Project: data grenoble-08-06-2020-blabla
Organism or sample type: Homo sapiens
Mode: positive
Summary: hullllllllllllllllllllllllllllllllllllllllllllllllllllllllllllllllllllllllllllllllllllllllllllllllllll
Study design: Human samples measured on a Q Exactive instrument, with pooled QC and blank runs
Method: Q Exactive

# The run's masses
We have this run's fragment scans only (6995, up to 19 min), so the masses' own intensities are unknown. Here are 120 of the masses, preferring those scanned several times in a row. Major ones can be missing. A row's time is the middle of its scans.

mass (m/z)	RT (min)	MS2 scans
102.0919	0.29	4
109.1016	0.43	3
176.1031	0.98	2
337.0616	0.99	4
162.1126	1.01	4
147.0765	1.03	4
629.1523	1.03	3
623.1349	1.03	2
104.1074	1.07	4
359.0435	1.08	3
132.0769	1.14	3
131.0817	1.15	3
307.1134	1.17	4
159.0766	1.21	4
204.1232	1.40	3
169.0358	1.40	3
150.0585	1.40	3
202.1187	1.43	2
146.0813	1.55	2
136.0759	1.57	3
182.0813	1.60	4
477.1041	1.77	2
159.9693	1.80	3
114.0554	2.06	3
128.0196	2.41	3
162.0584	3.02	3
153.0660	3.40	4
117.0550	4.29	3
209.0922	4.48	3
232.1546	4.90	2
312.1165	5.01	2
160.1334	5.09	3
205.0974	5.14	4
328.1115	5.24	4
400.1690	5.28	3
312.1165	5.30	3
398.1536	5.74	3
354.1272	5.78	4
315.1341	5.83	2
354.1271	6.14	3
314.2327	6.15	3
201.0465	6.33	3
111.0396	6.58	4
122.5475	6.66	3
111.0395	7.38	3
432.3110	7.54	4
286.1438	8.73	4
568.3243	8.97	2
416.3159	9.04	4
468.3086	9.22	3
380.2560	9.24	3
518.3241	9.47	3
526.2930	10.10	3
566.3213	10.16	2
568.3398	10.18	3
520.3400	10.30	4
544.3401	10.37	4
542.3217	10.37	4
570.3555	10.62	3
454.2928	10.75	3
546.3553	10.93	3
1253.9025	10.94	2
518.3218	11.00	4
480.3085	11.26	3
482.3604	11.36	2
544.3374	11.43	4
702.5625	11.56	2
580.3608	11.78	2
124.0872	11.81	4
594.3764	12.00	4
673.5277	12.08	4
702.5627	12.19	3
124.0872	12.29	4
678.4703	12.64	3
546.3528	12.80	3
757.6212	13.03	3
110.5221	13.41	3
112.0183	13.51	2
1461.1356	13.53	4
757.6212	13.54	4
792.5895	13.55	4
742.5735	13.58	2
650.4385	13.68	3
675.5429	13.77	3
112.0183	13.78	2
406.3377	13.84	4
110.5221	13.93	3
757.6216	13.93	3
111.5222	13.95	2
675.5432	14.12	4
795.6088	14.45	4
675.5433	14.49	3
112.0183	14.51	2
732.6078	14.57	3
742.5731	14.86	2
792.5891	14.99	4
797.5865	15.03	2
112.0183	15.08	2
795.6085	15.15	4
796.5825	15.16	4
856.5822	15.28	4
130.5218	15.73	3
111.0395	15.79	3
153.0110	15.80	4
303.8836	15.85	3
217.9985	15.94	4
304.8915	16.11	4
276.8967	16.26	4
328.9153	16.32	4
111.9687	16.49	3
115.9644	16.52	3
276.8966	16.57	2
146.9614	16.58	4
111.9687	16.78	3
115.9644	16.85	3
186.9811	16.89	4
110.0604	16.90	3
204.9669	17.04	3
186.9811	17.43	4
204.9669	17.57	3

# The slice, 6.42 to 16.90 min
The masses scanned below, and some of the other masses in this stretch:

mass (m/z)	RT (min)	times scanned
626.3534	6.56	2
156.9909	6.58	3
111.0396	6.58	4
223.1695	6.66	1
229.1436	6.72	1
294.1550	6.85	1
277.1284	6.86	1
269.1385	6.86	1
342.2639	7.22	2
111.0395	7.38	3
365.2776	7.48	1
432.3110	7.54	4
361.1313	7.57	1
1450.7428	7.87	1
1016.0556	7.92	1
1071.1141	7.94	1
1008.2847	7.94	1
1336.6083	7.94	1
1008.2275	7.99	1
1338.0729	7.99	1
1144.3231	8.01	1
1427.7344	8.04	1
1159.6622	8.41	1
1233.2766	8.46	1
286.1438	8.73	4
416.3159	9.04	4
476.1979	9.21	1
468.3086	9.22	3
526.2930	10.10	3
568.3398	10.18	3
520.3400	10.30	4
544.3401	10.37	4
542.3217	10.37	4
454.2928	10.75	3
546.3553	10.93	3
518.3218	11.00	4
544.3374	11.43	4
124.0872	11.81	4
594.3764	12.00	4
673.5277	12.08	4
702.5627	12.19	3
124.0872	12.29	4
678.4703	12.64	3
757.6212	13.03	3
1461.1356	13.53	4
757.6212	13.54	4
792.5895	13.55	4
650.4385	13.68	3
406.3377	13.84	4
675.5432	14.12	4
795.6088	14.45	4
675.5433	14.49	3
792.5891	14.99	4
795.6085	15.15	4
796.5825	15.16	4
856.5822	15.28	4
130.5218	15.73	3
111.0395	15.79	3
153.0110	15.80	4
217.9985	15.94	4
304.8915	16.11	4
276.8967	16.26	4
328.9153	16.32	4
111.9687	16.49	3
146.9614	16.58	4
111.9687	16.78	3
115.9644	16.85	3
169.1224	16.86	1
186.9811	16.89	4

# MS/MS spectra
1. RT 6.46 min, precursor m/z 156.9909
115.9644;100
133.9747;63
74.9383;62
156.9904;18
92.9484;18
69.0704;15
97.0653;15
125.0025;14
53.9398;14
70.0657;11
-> Likely inorganic or metal-containing ion. Confidence 0.80.

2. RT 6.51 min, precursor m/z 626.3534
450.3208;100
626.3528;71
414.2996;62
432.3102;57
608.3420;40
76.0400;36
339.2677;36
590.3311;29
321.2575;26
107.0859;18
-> [M+H]+ of C32H51NO11; a weak lead is Glycochenodeoxycholic acid 3-glucuronide, CC(CCC(=O)NCC(=O)O)C1CCC2C3C(O)CC4CC(OC5OC(C(=O)O)C(O)C(O)C5O)CCC4(C)C3CCC12C or something close to it. Confidence 0.52.
Ranked candidates for C32H51NO11 [M+H]+:
- Glycochenodeoxycholic acid 3-glucuronide, CC(CCC(=O)NCC(=O)O)C1CCC2C3C(O)CC4CC(OC5OC(C(=O)O)C(O)C(O)C5O)CCC4(C)C3CCC12C, p=0.30
- CC(CCC(=O)NCC(=O)O)C1CCC2C3CCC4CC(OC5OC(C(=O)O)C(O)C(O)C5O)CCC4(C)C3CC(O)C12C (in silico), p=0.04
- none of these, p=0.66
Annotated peaks:
- 626.3528 precursor
- 107.0859 C8H11+
- 76.0400 C2H6NO2+

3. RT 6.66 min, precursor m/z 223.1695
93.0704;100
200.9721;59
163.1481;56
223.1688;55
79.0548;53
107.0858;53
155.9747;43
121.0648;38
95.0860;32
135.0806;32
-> The ion is C14H23O2+. Confidence 1.00.
Annotated peaks:
- 223.1688 precursor
- 163.1481 C12H19+ (loss of C2H4O2)
- 135.0806 C9H11O+ (loss of C5H12O)
- 121.0648 C8H9O+
- 107.0858 C8H11+
- 95.0860 C7H11+
- 93.0704 C7H9+
- 79.0548 C6H7+

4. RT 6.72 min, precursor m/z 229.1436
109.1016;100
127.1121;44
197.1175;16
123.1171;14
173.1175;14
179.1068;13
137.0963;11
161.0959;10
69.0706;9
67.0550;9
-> C12H21O4+; most likely C12H20O4 as [M+H]+. No structure assigned. Confidence 0.98.
Annotated peaks:
- 197.1175 C11H17O3+ (loss of CH4O)
- 179.1068 C11H15O2+
- 173.1175 C9H17O3+ (loss of C3H4O)
- 161.0959 C11H13O+
- 137.0963 C9H13O+ (loss of C3H8O3)
- 127.1121 C8H15O+
- 123.1171 C9H15+
- 109.1016 C8H13+
- 69.0706 C5H9+
- 67.0550 C5H7+

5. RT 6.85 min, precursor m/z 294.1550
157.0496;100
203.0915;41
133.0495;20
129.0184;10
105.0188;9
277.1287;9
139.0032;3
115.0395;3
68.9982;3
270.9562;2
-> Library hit: Triethyl citrate; C12H20O7; [M+NH4]+; CCOC(=O)CC(O)(CC(=O)OCC)C(=O)OCC. Regioisomers cannot be ruled out by MS2.
Annotated peaks:
- 203.0915 C9H15O5+ (loss of C3H9NO2)
- 157.0496 C7H9O4+
- 133.0495 C5H9O4+
- 129.0184 C5H5O4+
- 115.0395 C5H7O3+
- 105.0188 C3H5O4+
- 68.9982 C3HO2+

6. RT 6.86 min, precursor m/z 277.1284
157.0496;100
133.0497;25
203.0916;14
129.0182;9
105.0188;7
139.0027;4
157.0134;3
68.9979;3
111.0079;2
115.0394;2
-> Appears at about the same time as scan 5, and together they fit one molecule, C12H20O7, as [M+NH4]+ there and [M+H]+ here. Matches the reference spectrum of Triethyl citrate. Formula C12H20O7, ion [M+H]+, structure C(C)OC(=O)CC(O)(CC(=O)OCC)C(=O)OCC.
Annotated peaks:
- 203.0916 C9H15O5+ (loss of C3H6O2)
- 157.0496 C7H9O4+
- 133.0497 C5H9O4+
- 129.0182 C5H5O4+
- 115.0394 C5H7O3+
- 111.0079 C5H3O3+
- 105.0188 C3H5O4+
- 68.9979 C3HO2+

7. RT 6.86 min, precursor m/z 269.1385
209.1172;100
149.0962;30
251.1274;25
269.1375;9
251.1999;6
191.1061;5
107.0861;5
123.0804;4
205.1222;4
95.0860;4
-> The ion is C14H21O5+. Confidence 0.99.
Annotated peaks:
- 269.1375 precursor
- 209.1172 C12H17O3+ (loss of C2H4O2)
- 205.1222 C13H17O2+ (loss of CH2O2 + H2O)
- 149.0962 C10H13O+
- 123.0804 C8H11O+
- 107.0861 C8H11+

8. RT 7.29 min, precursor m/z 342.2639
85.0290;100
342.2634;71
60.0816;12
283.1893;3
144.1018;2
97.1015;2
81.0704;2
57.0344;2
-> The ion is C19H36NO4+. Confidence 1.00.
Annotated peaks:
- 342.2634 precursor
- 85.0290 C4H5O2+
- 60.0816 C3H10N+

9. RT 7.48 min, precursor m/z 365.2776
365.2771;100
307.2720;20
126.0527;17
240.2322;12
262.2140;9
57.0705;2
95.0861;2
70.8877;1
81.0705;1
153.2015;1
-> [M+Na]+ of C19H38N2O3: Lauramidopropyl betaine, CCCCCCCCCCCC(=O)NCCC[N+](C)(C)CC(=O)[O-], or an isomer much like it. Confidence 0.93.
Annotated peaks:
- 365.2771 precursor
- 307.2720 C17H36N2NaO+ (loss of C2H2O2)
- 240.2322 C15H30NO+
- 126.0527 C4H9NNaO2+
- 95.0861 C7H11+
- 81.0705 C6H9+
- 57.0705 C4H9+

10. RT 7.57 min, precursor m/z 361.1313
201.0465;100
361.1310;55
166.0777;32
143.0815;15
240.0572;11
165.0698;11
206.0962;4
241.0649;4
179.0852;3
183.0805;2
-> C19H22ClN2O3+; most likely C19H21ClN2O3 as [M+H]+. No structure assigned. Confidence 0.92.
Ranked candidates for C19H21ClN2O3 [M+H]+:
- O=C(O)C[N+]1([O-])CCN(C(c2ccccc2)c2ccc(Cl)cc2)CC1 (in silico), p=0.22
- none of these, p=0.78
Annotated peaks:
- 361.1310 precursor
- 206.0962 C15H12N+
- 201.0465 C13H10Cl+
- 166.0777 C13H10+•
- 165.0698 C13H9+
- 143.0815 C6H11N2O2+

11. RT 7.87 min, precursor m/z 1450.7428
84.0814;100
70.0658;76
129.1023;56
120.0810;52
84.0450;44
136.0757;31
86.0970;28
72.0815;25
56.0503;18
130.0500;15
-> Small ions: 130.0500 C5H8NO3+, 129.1023 C6H13N2O+, 120.0810 C8H10N+, 86.0970 C5H12N+, 84.0814 C5H10N+, 84.0450 C4H6NO+, 72.0815 C4H10N+, 70.0658 C4H8N+.

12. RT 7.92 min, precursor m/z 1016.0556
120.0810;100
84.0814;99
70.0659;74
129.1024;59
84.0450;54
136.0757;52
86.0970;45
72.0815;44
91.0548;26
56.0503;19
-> Small ions: 129.1024 C6H13N2O+, 120.0810 C8H10N+, 91.0548 C7H7+, 86.0970 C5H12N+, 84.0814 C5H10N+, 84.0450 C4H6NO+, 72.0815 C4H10N+, 70.0659 C4H8N+.

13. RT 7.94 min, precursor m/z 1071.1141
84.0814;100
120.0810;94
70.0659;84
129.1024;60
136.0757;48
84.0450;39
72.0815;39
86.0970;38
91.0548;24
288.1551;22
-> Small ions: 129.1024 C6H13N2O+, 120.0810 C8H10N+, 91.0548 C7H7+, 86.0970 C5H12N+, 84.0814 C5H10N+, 84.0450 C4H6NO+, 72.0815 C4H10N+, 70.0659 C4H8N+.

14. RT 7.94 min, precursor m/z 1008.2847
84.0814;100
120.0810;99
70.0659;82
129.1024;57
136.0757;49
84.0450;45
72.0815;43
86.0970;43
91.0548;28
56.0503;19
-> Small ions: 129.1024 C6H13N2O+, 120.0810 C8H10N+, 91.0548 C7H7+, 86.0970 C5H12N+, 84.0814 C5H10N+, 84.0450 C4H6NO+, 72.0815 C4H10N+, 70.0659 C4H8N+.

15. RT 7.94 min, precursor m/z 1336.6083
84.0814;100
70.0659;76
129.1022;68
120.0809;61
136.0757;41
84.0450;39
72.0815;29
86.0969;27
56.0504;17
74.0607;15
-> Small ions: 120.0809 C8H10N+, 86.0969 C5H12N+, 84.0814 C5H10N+, 84.0450 C4H6NO+, 74.0607 C3H8NO+, 72.0815 C4H10N+, 70.0659 C4H8N+.

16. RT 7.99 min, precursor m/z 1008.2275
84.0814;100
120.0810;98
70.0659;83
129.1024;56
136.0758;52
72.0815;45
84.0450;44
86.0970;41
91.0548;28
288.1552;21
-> Small ions: 129.1024 C6H13N2O+, 120.0810 C8H10N+, 91.0548 C7H7+, 86.0970 C5H12N+, 84.0814 C5H10N+, 84.0450 C4H6NO+, 72.0815 C4H10N+, 70.0659 C4H8N+.

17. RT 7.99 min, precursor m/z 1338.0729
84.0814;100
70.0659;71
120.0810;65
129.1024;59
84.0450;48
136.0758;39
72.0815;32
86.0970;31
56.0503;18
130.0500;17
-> Small ions: 130.0500 C5H8NO3+, 129.1024 C6H13N2O+, 120.0810 C8H10N+, 86.0970 C5H12N+, 84.0814 C5H10N+, 84.0450 C4H6NO+, 72.0815 C4H10N+, 70.0659 C4H8N+.

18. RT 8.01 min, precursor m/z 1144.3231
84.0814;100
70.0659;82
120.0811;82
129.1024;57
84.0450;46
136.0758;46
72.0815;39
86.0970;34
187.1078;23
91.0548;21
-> Small ions: 136.0758 C8H10NO+, 129.1024 C6H13N2O+, 120.0811 C8H10N+, 91.0548 C7H7+, 86.0970 C5H12N+, 84.0814 C5H10N+, 84.0450 C4H6NO+, 72.0815 C4H10N+, 70.0659 C4H8N+.

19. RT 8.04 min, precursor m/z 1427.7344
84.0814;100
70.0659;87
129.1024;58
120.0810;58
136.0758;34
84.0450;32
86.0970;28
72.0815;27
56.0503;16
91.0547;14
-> Small ions: 136.0758 C8H10NO+, 129.1024 C6H13N2O+, 120.0810 C8H10N+, 91.0547 C7H7+, 86.0970 C5H12N+, 84.0814 C5H10N+, 84.0450 C4H6NO+, 72.0815 C4H10N+, 70.0659 C4H8N+.

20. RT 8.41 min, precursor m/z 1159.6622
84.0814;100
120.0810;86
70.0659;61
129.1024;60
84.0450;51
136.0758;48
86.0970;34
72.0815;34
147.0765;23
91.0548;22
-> Small ions: 147.0765 C5H11N2O3+, 129.1024 C6H13N2O+, 120.0810 C8H10N+, 91.0548 C7H7+, 86.0970 C5H12N+, 84.0814 C5H10N+, 84.0450 C4H6NO+, 72.0815 C4H10N+, 70.0659 C4H8N+.

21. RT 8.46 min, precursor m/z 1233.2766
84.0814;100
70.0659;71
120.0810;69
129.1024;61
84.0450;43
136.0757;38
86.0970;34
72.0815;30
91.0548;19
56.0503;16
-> Small ions: 129.1024 C6H13N2O+, 120.0810 C8H10N+, 91.0548 C7H7+, 86.0970 C5H12N+, 84.0814 C5H10N+, 84.0450 C4H6NO+, 72.0815 C4H10N+, 70.0659 C4H8N+.

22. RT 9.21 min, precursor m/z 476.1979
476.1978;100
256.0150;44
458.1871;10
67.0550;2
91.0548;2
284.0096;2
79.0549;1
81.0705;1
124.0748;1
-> Small ions: 91.0548 C7H7+, 67.0550 C5H7+.

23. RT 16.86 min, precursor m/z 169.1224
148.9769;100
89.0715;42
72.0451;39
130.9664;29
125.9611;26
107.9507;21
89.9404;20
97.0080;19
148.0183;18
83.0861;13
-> Ion formula probably C10H17O2+. The call may need more than this one scan. Some main peaks are unassigned, so the spectrum may be mixed.

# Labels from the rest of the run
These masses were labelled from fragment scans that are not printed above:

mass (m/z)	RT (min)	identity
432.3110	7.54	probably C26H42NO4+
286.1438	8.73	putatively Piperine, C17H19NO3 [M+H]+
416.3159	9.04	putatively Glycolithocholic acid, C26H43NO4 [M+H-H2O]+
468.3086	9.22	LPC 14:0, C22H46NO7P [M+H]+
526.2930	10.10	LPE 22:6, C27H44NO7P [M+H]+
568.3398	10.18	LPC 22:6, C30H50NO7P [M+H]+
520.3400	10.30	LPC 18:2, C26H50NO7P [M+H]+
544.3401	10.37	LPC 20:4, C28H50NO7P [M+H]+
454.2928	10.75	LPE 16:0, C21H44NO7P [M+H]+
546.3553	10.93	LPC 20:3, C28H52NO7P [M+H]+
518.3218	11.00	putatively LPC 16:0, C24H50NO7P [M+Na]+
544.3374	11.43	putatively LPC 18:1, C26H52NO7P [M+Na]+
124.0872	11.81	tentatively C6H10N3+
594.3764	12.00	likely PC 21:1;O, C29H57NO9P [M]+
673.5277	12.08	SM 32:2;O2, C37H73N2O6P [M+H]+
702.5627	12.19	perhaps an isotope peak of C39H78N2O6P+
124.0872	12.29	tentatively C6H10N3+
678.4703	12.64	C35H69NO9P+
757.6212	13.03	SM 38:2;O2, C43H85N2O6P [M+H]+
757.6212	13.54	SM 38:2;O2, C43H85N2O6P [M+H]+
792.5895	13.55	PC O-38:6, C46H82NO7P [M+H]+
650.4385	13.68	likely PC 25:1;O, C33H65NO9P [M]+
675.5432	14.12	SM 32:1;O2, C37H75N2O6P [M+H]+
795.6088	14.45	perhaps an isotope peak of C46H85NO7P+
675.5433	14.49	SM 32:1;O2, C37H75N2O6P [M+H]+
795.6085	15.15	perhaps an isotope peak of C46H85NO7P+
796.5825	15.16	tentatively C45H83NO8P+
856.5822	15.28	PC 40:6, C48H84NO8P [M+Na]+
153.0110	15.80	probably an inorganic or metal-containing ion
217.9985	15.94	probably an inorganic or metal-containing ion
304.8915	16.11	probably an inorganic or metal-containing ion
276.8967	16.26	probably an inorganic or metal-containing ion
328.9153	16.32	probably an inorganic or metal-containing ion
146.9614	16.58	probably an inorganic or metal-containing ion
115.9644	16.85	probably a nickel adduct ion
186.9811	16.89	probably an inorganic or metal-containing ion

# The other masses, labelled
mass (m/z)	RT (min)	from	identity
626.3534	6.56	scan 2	tentatively Glycochenodeoxycholic acid 3-glucuronide or an isomer, C32H51NO11 [M+H]+
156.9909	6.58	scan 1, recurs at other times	probably an inorganic or metal-containing ion (perhaps background, or a peak's tail)
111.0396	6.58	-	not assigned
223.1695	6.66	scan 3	C14H23O2+
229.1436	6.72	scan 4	probably C12H20O4 [M+H]+
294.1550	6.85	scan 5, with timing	probably [M+NH4]+ of the molecule that gives 277.1284 (putatively Triethyl citrate), usually a lab contaminant
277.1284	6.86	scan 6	putatively Triethyl citrate, C12H20O7 [M+H]+, usually a lab contaminant
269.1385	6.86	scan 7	C14H21O5+
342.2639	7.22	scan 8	C19H36NO4+
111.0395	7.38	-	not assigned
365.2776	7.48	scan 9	Lauramidopropyl betaine or an isomer, C19H38N2O3 [M+Na]+, usually a lab contaminant
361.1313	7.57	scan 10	probably C19H21ClN2O3 [M+H]+
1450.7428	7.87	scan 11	not assigned
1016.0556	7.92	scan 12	not assigned
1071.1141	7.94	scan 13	not assigned
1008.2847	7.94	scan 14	not assigned
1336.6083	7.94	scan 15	not assigned
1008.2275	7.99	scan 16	not assigned
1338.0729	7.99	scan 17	not assigned
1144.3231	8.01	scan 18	not assigned
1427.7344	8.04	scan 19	not assigned
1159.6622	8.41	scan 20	not assigned
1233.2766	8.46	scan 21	not assigned
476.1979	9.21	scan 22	not assigned
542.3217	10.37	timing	probably [M+Na]+ of the molecule that gives 520.3400 (LPC 18:2)
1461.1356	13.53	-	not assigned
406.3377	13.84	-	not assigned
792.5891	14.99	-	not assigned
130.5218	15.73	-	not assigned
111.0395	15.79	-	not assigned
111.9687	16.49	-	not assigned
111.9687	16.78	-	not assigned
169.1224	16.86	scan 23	tentatively C10H17O2+ (the spectrum may be mixed)

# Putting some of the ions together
- At 6.86 min, 2 masses probably come from one molecule, putatively Triethyl citrate (C12H20O7), usually a lab contaminant: 277.1284 [M+H]+ and 294.1550 [M+NH4]+.
- At 10.30 min, 2 masses probably come from one molecule, LPC 18:2 (C26H50NO7P): 520.3400 [M+H]+ and 542.3217 [M+Na]+.